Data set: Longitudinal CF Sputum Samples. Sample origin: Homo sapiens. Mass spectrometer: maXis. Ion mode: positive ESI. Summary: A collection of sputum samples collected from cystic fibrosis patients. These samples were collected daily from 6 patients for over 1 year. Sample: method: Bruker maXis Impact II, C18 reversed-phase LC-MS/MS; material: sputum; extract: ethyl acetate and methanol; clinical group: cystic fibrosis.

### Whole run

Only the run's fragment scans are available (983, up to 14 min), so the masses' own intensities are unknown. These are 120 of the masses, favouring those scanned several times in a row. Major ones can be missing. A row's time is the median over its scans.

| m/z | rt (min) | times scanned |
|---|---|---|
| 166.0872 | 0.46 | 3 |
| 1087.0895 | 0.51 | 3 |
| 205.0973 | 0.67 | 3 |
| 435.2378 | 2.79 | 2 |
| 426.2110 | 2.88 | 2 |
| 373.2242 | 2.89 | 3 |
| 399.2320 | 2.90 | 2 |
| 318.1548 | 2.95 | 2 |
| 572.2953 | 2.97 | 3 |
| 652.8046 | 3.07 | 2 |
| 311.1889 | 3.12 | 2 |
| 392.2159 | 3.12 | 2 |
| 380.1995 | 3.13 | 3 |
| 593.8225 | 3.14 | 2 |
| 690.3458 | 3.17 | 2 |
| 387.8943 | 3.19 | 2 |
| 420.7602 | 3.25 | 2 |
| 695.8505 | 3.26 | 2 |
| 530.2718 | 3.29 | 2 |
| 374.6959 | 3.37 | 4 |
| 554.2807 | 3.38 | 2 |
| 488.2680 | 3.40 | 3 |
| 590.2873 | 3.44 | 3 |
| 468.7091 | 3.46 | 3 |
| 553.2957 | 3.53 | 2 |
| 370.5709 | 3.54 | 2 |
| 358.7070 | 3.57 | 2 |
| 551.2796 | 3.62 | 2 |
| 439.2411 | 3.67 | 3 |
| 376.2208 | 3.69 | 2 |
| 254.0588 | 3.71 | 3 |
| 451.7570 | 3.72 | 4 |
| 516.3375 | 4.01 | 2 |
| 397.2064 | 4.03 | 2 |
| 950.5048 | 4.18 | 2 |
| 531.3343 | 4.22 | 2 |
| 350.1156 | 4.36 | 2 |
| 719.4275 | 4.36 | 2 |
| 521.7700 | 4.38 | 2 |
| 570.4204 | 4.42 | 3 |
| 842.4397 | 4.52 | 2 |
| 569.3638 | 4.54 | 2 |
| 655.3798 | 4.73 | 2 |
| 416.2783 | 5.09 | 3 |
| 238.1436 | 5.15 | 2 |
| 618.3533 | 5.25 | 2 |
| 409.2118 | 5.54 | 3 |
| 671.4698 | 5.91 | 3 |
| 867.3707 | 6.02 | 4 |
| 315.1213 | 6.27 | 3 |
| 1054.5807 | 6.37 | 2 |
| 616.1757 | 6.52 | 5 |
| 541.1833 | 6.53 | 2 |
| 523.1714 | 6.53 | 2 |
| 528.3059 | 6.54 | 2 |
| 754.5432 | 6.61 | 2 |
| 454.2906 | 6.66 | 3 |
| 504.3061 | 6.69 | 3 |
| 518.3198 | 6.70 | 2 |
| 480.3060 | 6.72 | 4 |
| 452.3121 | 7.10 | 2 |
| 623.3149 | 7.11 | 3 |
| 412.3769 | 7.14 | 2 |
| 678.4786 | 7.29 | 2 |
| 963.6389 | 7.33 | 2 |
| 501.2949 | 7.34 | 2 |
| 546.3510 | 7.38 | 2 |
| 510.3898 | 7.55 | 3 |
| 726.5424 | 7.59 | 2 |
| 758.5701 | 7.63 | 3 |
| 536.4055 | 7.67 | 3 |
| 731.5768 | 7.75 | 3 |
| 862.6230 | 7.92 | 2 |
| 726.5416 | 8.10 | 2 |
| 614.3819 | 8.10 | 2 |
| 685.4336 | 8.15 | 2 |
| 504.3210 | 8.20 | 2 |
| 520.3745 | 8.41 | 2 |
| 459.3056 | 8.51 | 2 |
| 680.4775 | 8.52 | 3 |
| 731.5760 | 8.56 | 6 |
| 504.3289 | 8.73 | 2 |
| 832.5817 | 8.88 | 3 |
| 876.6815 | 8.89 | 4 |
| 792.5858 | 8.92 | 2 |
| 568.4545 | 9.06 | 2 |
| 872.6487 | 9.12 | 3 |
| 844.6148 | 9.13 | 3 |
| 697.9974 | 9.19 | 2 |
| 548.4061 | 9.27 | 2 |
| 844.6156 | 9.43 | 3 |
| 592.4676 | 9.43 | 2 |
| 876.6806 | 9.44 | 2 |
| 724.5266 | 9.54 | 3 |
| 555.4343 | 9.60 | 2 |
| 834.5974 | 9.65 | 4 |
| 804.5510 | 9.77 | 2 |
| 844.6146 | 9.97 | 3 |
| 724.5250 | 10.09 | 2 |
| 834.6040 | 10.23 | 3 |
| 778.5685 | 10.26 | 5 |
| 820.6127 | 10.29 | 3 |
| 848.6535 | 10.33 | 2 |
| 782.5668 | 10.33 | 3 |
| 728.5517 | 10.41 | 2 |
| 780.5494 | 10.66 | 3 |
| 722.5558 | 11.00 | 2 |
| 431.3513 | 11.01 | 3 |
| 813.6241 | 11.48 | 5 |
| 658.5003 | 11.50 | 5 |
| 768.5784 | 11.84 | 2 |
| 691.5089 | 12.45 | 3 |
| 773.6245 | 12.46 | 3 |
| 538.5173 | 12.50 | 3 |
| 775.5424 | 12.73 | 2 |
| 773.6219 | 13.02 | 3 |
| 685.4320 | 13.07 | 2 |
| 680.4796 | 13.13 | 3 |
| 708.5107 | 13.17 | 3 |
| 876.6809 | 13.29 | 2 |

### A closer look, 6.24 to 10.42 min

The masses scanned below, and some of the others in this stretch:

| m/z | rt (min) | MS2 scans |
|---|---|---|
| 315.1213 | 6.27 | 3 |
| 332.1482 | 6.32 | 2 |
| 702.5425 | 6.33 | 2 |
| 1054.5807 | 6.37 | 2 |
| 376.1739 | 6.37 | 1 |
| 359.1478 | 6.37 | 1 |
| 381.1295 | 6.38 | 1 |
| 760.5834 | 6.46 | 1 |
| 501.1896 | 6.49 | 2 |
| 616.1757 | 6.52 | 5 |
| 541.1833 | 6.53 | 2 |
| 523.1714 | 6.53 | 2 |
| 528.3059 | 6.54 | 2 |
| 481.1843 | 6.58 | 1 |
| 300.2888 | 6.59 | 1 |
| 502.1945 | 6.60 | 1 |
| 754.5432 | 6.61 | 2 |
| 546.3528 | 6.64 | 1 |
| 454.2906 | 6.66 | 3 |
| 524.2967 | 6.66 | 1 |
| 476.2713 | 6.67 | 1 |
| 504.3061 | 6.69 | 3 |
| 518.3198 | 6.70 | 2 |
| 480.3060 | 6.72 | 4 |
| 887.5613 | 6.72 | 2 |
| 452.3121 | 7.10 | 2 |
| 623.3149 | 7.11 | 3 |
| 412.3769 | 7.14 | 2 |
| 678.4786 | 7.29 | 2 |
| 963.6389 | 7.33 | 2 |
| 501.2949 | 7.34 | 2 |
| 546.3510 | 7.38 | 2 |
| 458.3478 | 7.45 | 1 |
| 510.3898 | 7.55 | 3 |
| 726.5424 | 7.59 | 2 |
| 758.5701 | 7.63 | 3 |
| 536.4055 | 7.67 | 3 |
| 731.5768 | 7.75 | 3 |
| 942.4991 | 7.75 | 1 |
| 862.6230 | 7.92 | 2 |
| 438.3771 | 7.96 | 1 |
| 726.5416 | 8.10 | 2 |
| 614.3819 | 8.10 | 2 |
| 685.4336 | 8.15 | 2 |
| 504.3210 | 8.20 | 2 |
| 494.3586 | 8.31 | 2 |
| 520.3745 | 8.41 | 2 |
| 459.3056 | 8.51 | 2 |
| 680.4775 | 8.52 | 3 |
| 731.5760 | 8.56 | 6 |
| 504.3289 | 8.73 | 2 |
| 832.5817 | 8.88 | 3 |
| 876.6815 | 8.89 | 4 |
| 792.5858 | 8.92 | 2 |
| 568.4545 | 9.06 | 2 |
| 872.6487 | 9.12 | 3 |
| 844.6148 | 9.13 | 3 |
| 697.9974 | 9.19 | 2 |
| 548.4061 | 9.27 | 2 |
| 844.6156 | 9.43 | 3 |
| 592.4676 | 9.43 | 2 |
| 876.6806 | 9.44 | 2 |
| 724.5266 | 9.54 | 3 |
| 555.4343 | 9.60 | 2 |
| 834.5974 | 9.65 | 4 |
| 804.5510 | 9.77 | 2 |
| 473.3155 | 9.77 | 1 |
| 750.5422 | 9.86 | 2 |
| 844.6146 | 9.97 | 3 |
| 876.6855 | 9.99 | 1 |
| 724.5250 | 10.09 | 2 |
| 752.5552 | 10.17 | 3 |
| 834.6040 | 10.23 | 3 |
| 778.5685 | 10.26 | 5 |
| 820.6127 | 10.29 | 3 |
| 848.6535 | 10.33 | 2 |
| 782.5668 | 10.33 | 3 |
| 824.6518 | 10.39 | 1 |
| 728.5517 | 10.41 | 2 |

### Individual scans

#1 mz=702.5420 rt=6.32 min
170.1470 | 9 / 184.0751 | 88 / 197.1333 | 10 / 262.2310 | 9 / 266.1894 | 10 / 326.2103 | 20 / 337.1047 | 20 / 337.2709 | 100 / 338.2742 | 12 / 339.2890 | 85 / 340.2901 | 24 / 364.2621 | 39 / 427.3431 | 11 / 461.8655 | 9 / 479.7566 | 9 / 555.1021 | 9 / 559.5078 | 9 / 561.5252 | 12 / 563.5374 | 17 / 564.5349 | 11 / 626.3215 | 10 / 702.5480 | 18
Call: Best ion formula, uncertain: C39H77NO7P+. Likely class: Glycerophospholipids.
Peak assignments: 184.0751 C12H10NO+; 266.1894 C19H24N+; 337.2709 C21H37O3+; 339.2890 C21H39O3+; 559.5078 C37H67O3+; 561.5252 C37H69O3+; 563.5374 C37H71O3+; 564.5349 C36H70NO3+; 702.5480 C39H77NO7P+ (precursor)

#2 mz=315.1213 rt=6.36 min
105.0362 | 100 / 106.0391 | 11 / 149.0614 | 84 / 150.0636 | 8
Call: The ion is C18H19O5+. Another ion of the same compound would help confirm this. Much of the strong signal is not assigned to this ion.

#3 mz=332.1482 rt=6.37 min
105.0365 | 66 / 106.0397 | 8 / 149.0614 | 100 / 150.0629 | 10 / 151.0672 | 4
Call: The ion is C18H22NO5+. A better scan would help confirm this. Much of the strong signal is not assigned to this ion.

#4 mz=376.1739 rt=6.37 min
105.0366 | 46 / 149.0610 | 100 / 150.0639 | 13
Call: Best ion formula, uncertain: C20H26NO6+. Another ion of the same compound would help confirm this.

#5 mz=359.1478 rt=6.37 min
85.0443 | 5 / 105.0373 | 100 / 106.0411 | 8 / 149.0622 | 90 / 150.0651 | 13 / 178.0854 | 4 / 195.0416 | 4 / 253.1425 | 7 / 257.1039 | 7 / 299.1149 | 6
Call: Best ion formula, uncertain: C20H23O6+. A better scan would help confirm this. Much of the strong signal is not assigned to this ion.

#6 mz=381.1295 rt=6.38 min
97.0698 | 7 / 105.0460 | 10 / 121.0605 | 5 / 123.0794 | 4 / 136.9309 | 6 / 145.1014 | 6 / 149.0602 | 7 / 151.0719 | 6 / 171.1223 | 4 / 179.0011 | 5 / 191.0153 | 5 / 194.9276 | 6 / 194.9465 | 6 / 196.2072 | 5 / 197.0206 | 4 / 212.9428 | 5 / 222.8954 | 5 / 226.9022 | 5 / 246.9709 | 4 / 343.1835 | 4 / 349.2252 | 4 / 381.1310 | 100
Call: Best ion formula, uncertain: C20H22NaO6+.

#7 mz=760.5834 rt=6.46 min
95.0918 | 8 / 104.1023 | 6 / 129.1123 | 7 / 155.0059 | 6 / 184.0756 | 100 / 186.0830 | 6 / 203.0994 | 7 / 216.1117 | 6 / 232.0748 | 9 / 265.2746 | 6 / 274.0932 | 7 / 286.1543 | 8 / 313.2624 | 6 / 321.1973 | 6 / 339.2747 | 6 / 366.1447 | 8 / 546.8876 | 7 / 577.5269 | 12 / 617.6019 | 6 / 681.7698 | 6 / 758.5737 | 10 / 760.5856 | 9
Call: Likely formula C42H82NO8P ([M+H]+, ion C42H83NO8P+). Likely class: Glycerophospholipids.
Peak assignments: 184.0756 C12H10NO+; 286.1543 C14H25NO3P+; 577.5269 C34H74O4P+; 760.5856 C42H83NO8P+ (precursor)

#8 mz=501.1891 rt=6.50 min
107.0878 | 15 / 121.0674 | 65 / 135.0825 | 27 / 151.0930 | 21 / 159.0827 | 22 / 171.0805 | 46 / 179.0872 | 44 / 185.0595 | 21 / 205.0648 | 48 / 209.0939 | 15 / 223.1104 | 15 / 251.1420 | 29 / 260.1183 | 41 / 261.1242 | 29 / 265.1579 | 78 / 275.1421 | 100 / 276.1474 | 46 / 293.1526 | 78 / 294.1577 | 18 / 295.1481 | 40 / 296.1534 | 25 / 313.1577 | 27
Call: C25H31F3O5S, seen as [M+H]+. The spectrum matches Fluticasone propionate, CCC(=O)OC1(C(=O)SCF)C(C)CC2C3CC(F)C4=CC(=O)C=CC4(C)C3(F)C(O)CC21C (MSI level 2). Class: Steroids and steroid derivatives.
Peak assignments: 121.0674 C5H13OS+; 135.0825 C6H15OS+; 151.0930 C7H13F2O+; 159.0827 C8H15OS+; 223.1104 C16H15O+; 296.1534 C23H20+•

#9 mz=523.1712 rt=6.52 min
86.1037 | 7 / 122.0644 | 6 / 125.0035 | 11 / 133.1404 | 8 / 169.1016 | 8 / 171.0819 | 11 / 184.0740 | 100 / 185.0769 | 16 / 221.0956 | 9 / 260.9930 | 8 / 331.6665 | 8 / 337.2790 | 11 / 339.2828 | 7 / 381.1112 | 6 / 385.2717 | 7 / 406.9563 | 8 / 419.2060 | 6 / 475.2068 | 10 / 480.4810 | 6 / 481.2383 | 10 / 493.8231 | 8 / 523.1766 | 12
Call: Appears at about the same time as scan 8, and together they fit one molecule, C25H31F3O5S, as [M+H]+ there and [M+Na]+ here. Without that clue: Low-mass fragments fit 169.1016 C13H13+.

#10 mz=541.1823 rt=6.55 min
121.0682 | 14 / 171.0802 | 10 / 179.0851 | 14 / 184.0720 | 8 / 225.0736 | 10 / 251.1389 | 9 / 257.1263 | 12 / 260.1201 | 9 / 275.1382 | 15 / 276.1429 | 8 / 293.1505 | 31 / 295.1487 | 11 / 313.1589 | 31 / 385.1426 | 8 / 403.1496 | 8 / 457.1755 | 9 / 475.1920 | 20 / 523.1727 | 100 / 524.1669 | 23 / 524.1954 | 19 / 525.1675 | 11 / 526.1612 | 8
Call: Best ion formula, uncertain: C27H30ClN4O6+.
Peak assignments: 171.0802 C12H11O+; 179.0851 C14H11+; 225.0736 C6H14ClN4O3+; 260.1201 C16H19ClN+; 275.1382 C15H19N2O3+; 276.1429 C12H22NO6+; 295.1487 C23H19+; 313.1589 C23H21O+; 523.1727 C27H28ClN4O5+ (H2O lost)

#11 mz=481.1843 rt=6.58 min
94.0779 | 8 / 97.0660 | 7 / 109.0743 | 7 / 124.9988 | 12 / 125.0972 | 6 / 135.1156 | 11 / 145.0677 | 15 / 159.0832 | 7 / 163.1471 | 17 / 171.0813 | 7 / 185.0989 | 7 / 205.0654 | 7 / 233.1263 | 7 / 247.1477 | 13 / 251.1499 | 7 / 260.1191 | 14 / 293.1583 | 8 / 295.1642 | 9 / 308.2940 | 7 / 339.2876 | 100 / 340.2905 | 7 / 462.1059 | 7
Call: Low-mass fragments fit 163.1471 C12H19+.

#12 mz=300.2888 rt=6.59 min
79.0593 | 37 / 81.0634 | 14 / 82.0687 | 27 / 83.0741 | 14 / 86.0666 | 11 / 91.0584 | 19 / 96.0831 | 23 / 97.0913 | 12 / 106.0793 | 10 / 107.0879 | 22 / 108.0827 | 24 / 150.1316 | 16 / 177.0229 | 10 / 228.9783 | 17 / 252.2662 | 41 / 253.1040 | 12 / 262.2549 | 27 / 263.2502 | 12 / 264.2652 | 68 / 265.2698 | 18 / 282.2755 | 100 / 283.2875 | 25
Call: The ion is C18H38NO2+. A better scan would help confirm this. Much of the strong signal is not assigned to this ion.

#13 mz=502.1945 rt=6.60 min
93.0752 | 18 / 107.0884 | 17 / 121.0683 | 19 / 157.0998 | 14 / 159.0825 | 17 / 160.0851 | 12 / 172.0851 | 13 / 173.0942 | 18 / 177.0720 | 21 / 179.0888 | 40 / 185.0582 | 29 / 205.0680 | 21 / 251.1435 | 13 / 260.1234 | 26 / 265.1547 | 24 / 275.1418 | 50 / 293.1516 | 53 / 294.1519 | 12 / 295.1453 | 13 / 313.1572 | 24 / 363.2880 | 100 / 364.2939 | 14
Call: The ion is C25H32F3O5S+. Likely class: Steroids and steroid derivatives. The selected precursor is its M+1 isotope peak.

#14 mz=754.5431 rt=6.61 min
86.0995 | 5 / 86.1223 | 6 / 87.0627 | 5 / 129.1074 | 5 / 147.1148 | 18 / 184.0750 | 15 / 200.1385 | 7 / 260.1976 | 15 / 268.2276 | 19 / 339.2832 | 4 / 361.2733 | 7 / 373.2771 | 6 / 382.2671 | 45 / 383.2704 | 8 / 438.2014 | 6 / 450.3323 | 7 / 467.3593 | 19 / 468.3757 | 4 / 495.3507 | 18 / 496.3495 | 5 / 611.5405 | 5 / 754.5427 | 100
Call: Unassigned.

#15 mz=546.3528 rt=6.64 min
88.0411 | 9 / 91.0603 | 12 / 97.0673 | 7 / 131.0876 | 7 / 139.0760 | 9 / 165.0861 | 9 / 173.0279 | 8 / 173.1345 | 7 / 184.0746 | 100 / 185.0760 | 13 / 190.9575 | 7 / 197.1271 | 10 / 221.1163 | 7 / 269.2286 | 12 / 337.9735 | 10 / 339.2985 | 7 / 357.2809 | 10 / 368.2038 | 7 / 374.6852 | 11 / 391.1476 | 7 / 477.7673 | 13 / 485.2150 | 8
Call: Best ion formula, uncertain: C28H53NO7P+. Likely class: Glycerophospholipids.
Peak assignments: 139.0760 C8H11O2+; 221.1163 C13H17O3+

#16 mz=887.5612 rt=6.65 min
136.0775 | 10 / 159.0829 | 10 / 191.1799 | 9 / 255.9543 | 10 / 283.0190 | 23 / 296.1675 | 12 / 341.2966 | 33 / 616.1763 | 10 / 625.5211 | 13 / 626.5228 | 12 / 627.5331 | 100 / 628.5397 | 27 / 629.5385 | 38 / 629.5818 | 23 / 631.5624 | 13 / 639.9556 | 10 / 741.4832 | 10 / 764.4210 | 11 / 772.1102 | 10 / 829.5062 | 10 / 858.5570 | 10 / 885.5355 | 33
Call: Likely the lipid PI 38:4 (C47H83O13P, [M+H]+).
Peak assignments: 191.1799 C14H23+; 283.0190 C8H12O9P+; 625.5211 C41H69O4+; 626.5228 C41H70O4+•; 627.5331 C41H71O4+; 628.5397 C41H72O4+•; 629.5818 C42H77O3+; 631.5624 C41H75O4+; 741.4832 C44H70O7P+

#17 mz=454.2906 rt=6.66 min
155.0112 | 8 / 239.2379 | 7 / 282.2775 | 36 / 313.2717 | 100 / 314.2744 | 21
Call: Fragments are those of a lysophosphatidylethanolamine. Mass fits LPE 16:0, C21H44NO7P, as [M+H]+.
Peak assignments: 239.2379 C16H31O+; 282.2775 C18H36NO+; 313.2717 C19H37O3+

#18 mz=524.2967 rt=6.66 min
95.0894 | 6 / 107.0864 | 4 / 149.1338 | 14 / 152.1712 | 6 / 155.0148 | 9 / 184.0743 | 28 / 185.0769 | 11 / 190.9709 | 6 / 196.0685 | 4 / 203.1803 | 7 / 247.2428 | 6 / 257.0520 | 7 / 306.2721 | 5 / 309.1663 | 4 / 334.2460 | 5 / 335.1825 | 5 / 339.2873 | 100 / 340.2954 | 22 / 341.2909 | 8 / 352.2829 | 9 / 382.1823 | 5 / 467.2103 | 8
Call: Likely the lipid LPS 18:1 (C24H46NO9P, [M+H]+).
Peak assignments: 247.2428 C18H31+; 339.2873 C21H39O3+; 352.2829 C21H38NO3+

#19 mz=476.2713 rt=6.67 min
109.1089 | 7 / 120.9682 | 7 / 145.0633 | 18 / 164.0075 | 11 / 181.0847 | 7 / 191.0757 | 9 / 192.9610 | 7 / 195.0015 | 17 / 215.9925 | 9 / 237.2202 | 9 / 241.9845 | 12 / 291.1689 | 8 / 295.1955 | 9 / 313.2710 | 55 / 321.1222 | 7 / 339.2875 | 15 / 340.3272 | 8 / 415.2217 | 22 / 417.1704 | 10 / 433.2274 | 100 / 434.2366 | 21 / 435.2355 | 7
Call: Appears at about the same time as scan 17, and together they fit one molecule, C21H44NO7P, as [M+H]+ there and [M+Na]+ here. The ion is then C21H44NNaO7P+.
Peak assignments: 120.9682 C2H2O4P+; 164.0075 C2H8NNaO4P+; 181.0847 C10H13O3+; 195.0015 C3H9NaO6P+; 237.2202 C16H29O+; 291.1689 C12H29NaO4P+; 313.2710 C19H37O3+; 339.2875 C19H40NaO3+; 415.2217 C19H37NaO6P+ (C2H7NO lost)

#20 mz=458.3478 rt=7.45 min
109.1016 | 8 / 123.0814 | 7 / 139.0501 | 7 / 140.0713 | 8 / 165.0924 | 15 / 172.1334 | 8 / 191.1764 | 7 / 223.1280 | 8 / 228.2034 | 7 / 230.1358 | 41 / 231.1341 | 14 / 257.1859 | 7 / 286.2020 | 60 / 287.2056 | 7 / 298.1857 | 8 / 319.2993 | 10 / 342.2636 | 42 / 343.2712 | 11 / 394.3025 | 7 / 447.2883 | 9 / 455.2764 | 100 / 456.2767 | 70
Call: Low-mass fragments fit 172.1334 C9H18NO2+, 109.1016 C8H13+.

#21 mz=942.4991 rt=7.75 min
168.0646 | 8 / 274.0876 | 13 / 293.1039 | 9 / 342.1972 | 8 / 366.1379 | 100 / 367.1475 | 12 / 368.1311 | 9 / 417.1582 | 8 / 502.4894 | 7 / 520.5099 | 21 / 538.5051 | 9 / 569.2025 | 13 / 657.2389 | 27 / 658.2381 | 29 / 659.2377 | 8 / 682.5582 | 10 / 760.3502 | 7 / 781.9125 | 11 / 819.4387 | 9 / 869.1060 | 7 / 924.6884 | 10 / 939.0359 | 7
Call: Best ion formula, uncertain: C47H76NO18+.
Peak assignments: 168.0646 C8H10NO3+; 366.1379 C14H24NO10+; 367.1475 C29H19+; 368.1311 C17H22NO8+; 417.1582 C15H29O13+; 520.5099 C34H66NO2+; 569.2025 C23H37O16+; 657.2389 C30H41O16+; 819.4387 C40H67O17+

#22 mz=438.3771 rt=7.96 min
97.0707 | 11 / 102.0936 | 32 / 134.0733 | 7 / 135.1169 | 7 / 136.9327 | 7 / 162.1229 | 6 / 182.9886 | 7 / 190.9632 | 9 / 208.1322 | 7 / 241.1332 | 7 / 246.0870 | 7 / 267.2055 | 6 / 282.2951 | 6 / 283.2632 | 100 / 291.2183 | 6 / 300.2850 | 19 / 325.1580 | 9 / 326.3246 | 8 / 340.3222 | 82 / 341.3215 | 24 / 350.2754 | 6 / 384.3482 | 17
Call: Low-mass fragments fit 162.1229 C6H16N3O2+, 135.1169 C10H15+.

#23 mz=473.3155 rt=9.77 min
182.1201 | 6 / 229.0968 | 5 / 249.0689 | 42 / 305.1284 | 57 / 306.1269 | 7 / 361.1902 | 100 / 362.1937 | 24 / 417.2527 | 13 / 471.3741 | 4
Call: Likely formula C29H45O3P ([M+H]+, ion C29H46O3P+). Likely class: Benzene and substituted derivatives.
Structure candidates for C29H45O3P [M+H]+, most likely first: CC(C)(C)c1ccc(OP(C)(=O)Oc2ccc(C(C)(C)C)cc2C(C)(C)C)c(C(C)(C)C)c1 0.25; bis(2,4-ditert-butylphenyl) methyl phosphite, COP(Oc1ccc(C(C)(C)C)cc1C(C)(C)C)Oc1ccc(C(C)(C)C)cc1C(C)(C)C 0.14; Cc1cc(C(C)(C)C)c(OP(O)Oc2ccc(C(C)(C)C)cc2C(C)(C)C)c(C(C)(C)C)c1 0.11; none of these 0.50
Peak assignments: 229.0968 C11H18O3P+; 305.1284 C17H22O3P+; 361.1902 C21H30O3P+; 417.2527 C25H38O3P+ (C4H8 lost)

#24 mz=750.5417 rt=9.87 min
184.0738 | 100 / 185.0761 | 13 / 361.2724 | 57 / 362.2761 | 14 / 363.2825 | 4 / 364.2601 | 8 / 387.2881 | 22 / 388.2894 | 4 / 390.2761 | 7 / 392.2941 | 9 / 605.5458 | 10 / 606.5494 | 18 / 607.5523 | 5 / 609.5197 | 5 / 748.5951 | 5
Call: The ion is C43H77NO7P+. Likely class: Glycerophospholipids.
Peak assignments: 184.0738 C5H15NO4P+; 361.2724 C23H37O3+; 364.2601 C18H39NO4P+; 387.2881 C25H39O3+; 392.2941 C27H38NO+; 605.5458 C39H73O4+

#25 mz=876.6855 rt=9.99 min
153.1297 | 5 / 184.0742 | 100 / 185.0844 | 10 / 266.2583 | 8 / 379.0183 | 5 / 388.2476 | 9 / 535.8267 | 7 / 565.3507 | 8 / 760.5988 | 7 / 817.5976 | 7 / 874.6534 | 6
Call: Lipid: PC O-44:6 (C52H94NO7P, [M+H]+).
Peak assignments: 388.2476 C23H34NO4+; 760.5988 C46H83NO5P+

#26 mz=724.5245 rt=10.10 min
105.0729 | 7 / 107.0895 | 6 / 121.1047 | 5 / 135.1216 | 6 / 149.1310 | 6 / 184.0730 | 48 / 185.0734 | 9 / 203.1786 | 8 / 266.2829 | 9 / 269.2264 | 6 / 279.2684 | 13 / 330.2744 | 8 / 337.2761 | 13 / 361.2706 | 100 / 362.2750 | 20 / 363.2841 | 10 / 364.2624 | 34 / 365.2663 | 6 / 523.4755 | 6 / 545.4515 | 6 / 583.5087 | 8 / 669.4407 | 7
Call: The ion is C41H75NO7P+. Likely class: Glycerophospholipids.
Peak assignments: 149.1310 C11H17+; 184.0730 C5H15NO4P+; 203.1786 C15H23+; 266.2829 C18H36N+; 269.2264 C20H29+; 279.2684 C19H35O+; 337.2761 C24H35N+•; 361.2706 C23H37O3+; 545.4515 C35H61O4+; 583.5087 C39H67O3+

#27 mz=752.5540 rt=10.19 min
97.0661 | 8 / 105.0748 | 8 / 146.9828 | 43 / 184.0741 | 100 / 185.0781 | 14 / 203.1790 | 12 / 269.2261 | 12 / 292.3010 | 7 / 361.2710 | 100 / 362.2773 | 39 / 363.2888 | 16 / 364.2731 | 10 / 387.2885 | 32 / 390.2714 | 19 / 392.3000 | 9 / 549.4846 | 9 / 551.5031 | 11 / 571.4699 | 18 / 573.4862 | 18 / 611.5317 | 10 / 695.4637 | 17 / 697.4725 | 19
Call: The ion is C43H79NO7P+. Likely class: Glycerophospholipids.
Peak assignments: 146.9828 C4H4O4P+; 203.1790 C15H23+; 269.2261 C20H29+; 292.3010 C20H38N+; 361.2710 C23H37O3+; 363.2888 C23H39O3+; 387.2885 C25H39O3+; 549.4846 C35H65O4+; 551.5031 C35H67O4+; 571.4699 C37H63O4+; 573.4862 C37H65O4+

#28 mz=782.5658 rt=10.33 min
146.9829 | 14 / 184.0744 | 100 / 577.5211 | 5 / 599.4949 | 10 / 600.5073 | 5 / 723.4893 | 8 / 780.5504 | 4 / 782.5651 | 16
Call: The ion is C42H82NNaO8P+. Likely class: Glycerophospholipids.
Peak assignments: 146.9829 C4H4O4P+; 723.4893 C39H73NaO8P+ (C3H9N lost); 782.5651 C42H82NNaO8P+ (precursor)

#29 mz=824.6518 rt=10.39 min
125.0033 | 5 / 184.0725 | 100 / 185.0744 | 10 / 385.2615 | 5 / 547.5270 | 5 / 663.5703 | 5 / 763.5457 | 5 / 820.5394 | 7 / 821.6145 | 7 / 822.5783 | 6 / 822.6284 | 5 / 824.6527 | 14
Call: Level 3: PC O-40:4 | C48H90NO7P | [M+H]+. Sum composition; the individual chains are not resolved.
Peak assignments: 184.0725 C5H15NO4P+; 824.6527 C48H91NO7P+ (precursor)

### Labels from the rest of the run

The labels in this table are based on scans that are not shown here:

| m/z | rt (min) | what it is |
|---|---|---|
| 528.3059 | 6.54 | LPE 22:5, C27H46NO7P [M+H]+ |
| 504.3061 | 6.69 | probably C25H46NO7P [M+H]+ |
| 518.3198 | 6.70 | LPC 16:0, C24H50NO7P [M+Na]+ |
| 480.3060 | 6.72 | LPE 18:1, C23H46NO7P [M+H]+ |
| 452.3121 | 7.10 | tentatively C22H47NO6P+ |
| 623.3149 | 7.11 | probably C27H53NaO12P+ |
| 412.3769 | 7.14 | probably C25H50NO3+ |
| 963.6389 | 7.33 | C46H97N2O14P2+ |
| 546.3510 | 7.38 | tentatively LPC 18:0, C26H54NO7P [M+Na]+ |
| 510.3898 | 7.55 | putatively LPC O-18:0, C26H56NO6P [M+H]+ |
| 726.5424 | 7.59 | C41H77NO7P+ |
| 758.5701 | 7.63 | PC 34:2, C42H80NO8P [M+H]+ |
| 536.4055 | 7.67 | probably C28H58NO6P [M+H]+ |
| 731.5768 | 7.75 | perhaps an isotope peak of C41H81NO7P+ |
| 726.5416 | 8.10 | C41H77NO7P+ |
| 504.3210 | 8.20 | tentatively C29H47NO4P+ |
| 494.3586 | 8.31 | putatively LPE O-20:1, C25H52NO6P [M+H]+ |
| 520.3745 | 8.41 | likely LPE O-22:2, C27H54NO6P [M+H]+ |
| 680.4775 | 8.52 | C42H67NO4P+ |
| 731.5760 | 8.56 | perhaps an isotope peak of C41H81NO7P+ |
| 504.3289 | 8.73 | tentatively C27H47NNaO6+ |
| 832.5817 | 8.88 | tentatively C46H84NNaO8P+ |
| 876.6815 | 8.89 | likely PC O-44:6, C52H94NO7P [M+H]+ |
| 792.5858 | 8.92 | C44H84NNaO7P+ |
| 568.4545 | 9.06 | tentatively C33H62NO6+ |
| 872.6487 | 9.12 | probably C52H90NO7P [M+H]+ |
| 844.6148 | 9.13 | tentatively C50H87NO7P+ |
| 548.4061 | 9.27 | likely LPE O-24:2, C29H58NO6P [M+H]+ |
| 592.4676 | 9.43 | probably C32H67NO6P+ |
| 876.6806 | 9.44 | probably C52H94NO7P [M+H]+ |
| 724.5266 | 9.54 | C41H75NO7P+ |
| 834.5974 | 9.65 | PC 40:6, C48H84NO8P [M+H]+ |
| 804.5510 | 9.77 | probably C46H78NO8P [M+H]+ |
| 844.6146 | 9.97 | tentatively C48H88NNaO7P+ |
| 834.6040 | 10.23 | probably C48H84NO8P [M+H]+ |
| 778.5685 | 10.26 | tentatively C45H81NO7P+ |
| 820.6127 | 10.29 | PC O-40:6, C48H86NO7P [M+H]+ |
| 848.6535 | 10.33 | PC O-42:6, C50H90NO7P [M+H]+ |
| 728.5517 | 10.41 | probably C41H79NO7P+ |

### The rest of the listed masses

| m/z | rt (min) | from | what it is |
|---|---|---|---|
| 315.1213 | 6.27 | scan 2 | probably C18H19O5+ (the spectrum may be mixed) |
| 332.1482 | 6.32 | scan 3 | probably C18H22NO5+ (the spectrum may be mixed) |
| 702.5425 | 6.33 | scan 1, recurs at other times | tentatively C39H77NO7P+ (perhaps background, or a peak's tail) |
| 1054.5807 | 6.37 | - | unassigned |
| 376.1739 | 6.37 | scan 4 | tentatively C20H26NO6+ |
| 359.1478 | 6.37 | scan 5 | tentatively C20H23O6+ (the spectrum may be mixed) |
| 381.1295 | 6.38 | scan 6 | tentatively C20H22NaO6+ |
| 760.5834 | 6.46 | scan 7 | probably C42H82NO8P [M+H]+ |
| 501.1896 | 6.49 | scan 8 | putatively Fluticasone propionate, C25H31F3O5S [M+H]+ |
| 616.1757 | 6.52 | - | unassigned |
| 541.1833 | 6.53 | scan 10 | tentatively C27H30ClN4O6+ |
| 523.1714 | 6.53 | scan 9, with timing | probably [M+Na]+ of the molecule that gives 501.1896 (putatively Fluticasone propionate) |
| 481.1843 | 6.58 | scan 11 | unassigned |
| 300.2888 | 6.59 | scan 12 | probably C18H38NO2+ (the spectrum may be mixed) |
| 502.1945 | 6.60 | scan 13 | perhaps an isotope peak of C25H32F3O5S+ |
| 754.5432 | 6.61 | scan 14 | unassigned |
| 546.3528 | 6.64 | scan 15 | tentatively C28H53NO7P+ |
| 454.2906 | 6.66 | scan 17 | LPE 16:0, C21H44NO7P [M+H]+ |
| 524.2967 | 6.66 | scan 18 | likely LPS 18:1, C24H46NO9P [M+H]+ |
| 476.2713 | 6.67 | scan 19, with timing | probably [M+Na]+ of the molecule that gives 454.2906 (LPE 16:0) |
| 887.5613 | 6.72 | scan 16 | likely PI 38:4, C47H83O13P [M+H]+ |
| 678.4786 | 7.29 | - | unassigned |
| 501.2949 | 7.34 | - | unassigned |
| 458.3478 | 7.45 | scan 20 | unassigned |
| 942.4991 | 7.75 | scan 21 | tentatively C47H76NO18+ |
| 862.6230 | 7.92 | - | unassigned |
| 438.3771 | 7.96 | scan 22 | unassigned |
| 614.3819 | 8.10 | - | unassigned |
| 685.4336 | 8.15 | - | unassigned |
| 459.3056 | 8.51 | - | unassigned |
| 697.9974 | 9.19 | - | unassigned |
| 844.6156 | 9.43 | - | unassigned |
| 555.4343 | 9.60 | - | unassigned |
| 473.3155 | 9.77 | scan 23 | probably C29H45O3P [M+H]+ |
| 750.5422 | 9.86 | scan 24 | C43H77NO7P+ |
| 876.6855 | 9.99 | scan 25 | PC O-44:6, C52H94NO7P [M+H]+ |
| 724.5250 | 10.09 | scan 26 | C41H75NO7P+ |
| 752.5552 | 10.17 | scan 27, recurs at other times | C43H79NO7P+ (perhaps background, or a peak's tail) |
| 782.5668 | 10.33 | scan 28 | C42H82NNaO8P+ |
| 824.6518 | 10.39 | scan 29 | PC O-40:4, C48H90NO7P [M+H]+ |

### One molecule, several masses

- At 6.49 min, 2 masses probably come from one molecule, putatively Fluticasone propionate (C25H31F3O5S): 501.1896 [M+H]+ and 523.1714 [M+Na]+.
- At 6.66 min, 2 masses probably come from one molecule, LPE 16:0 (C21H44NO7P): 454.2906 [M+H]+ and 476.2713 [M+Na]+.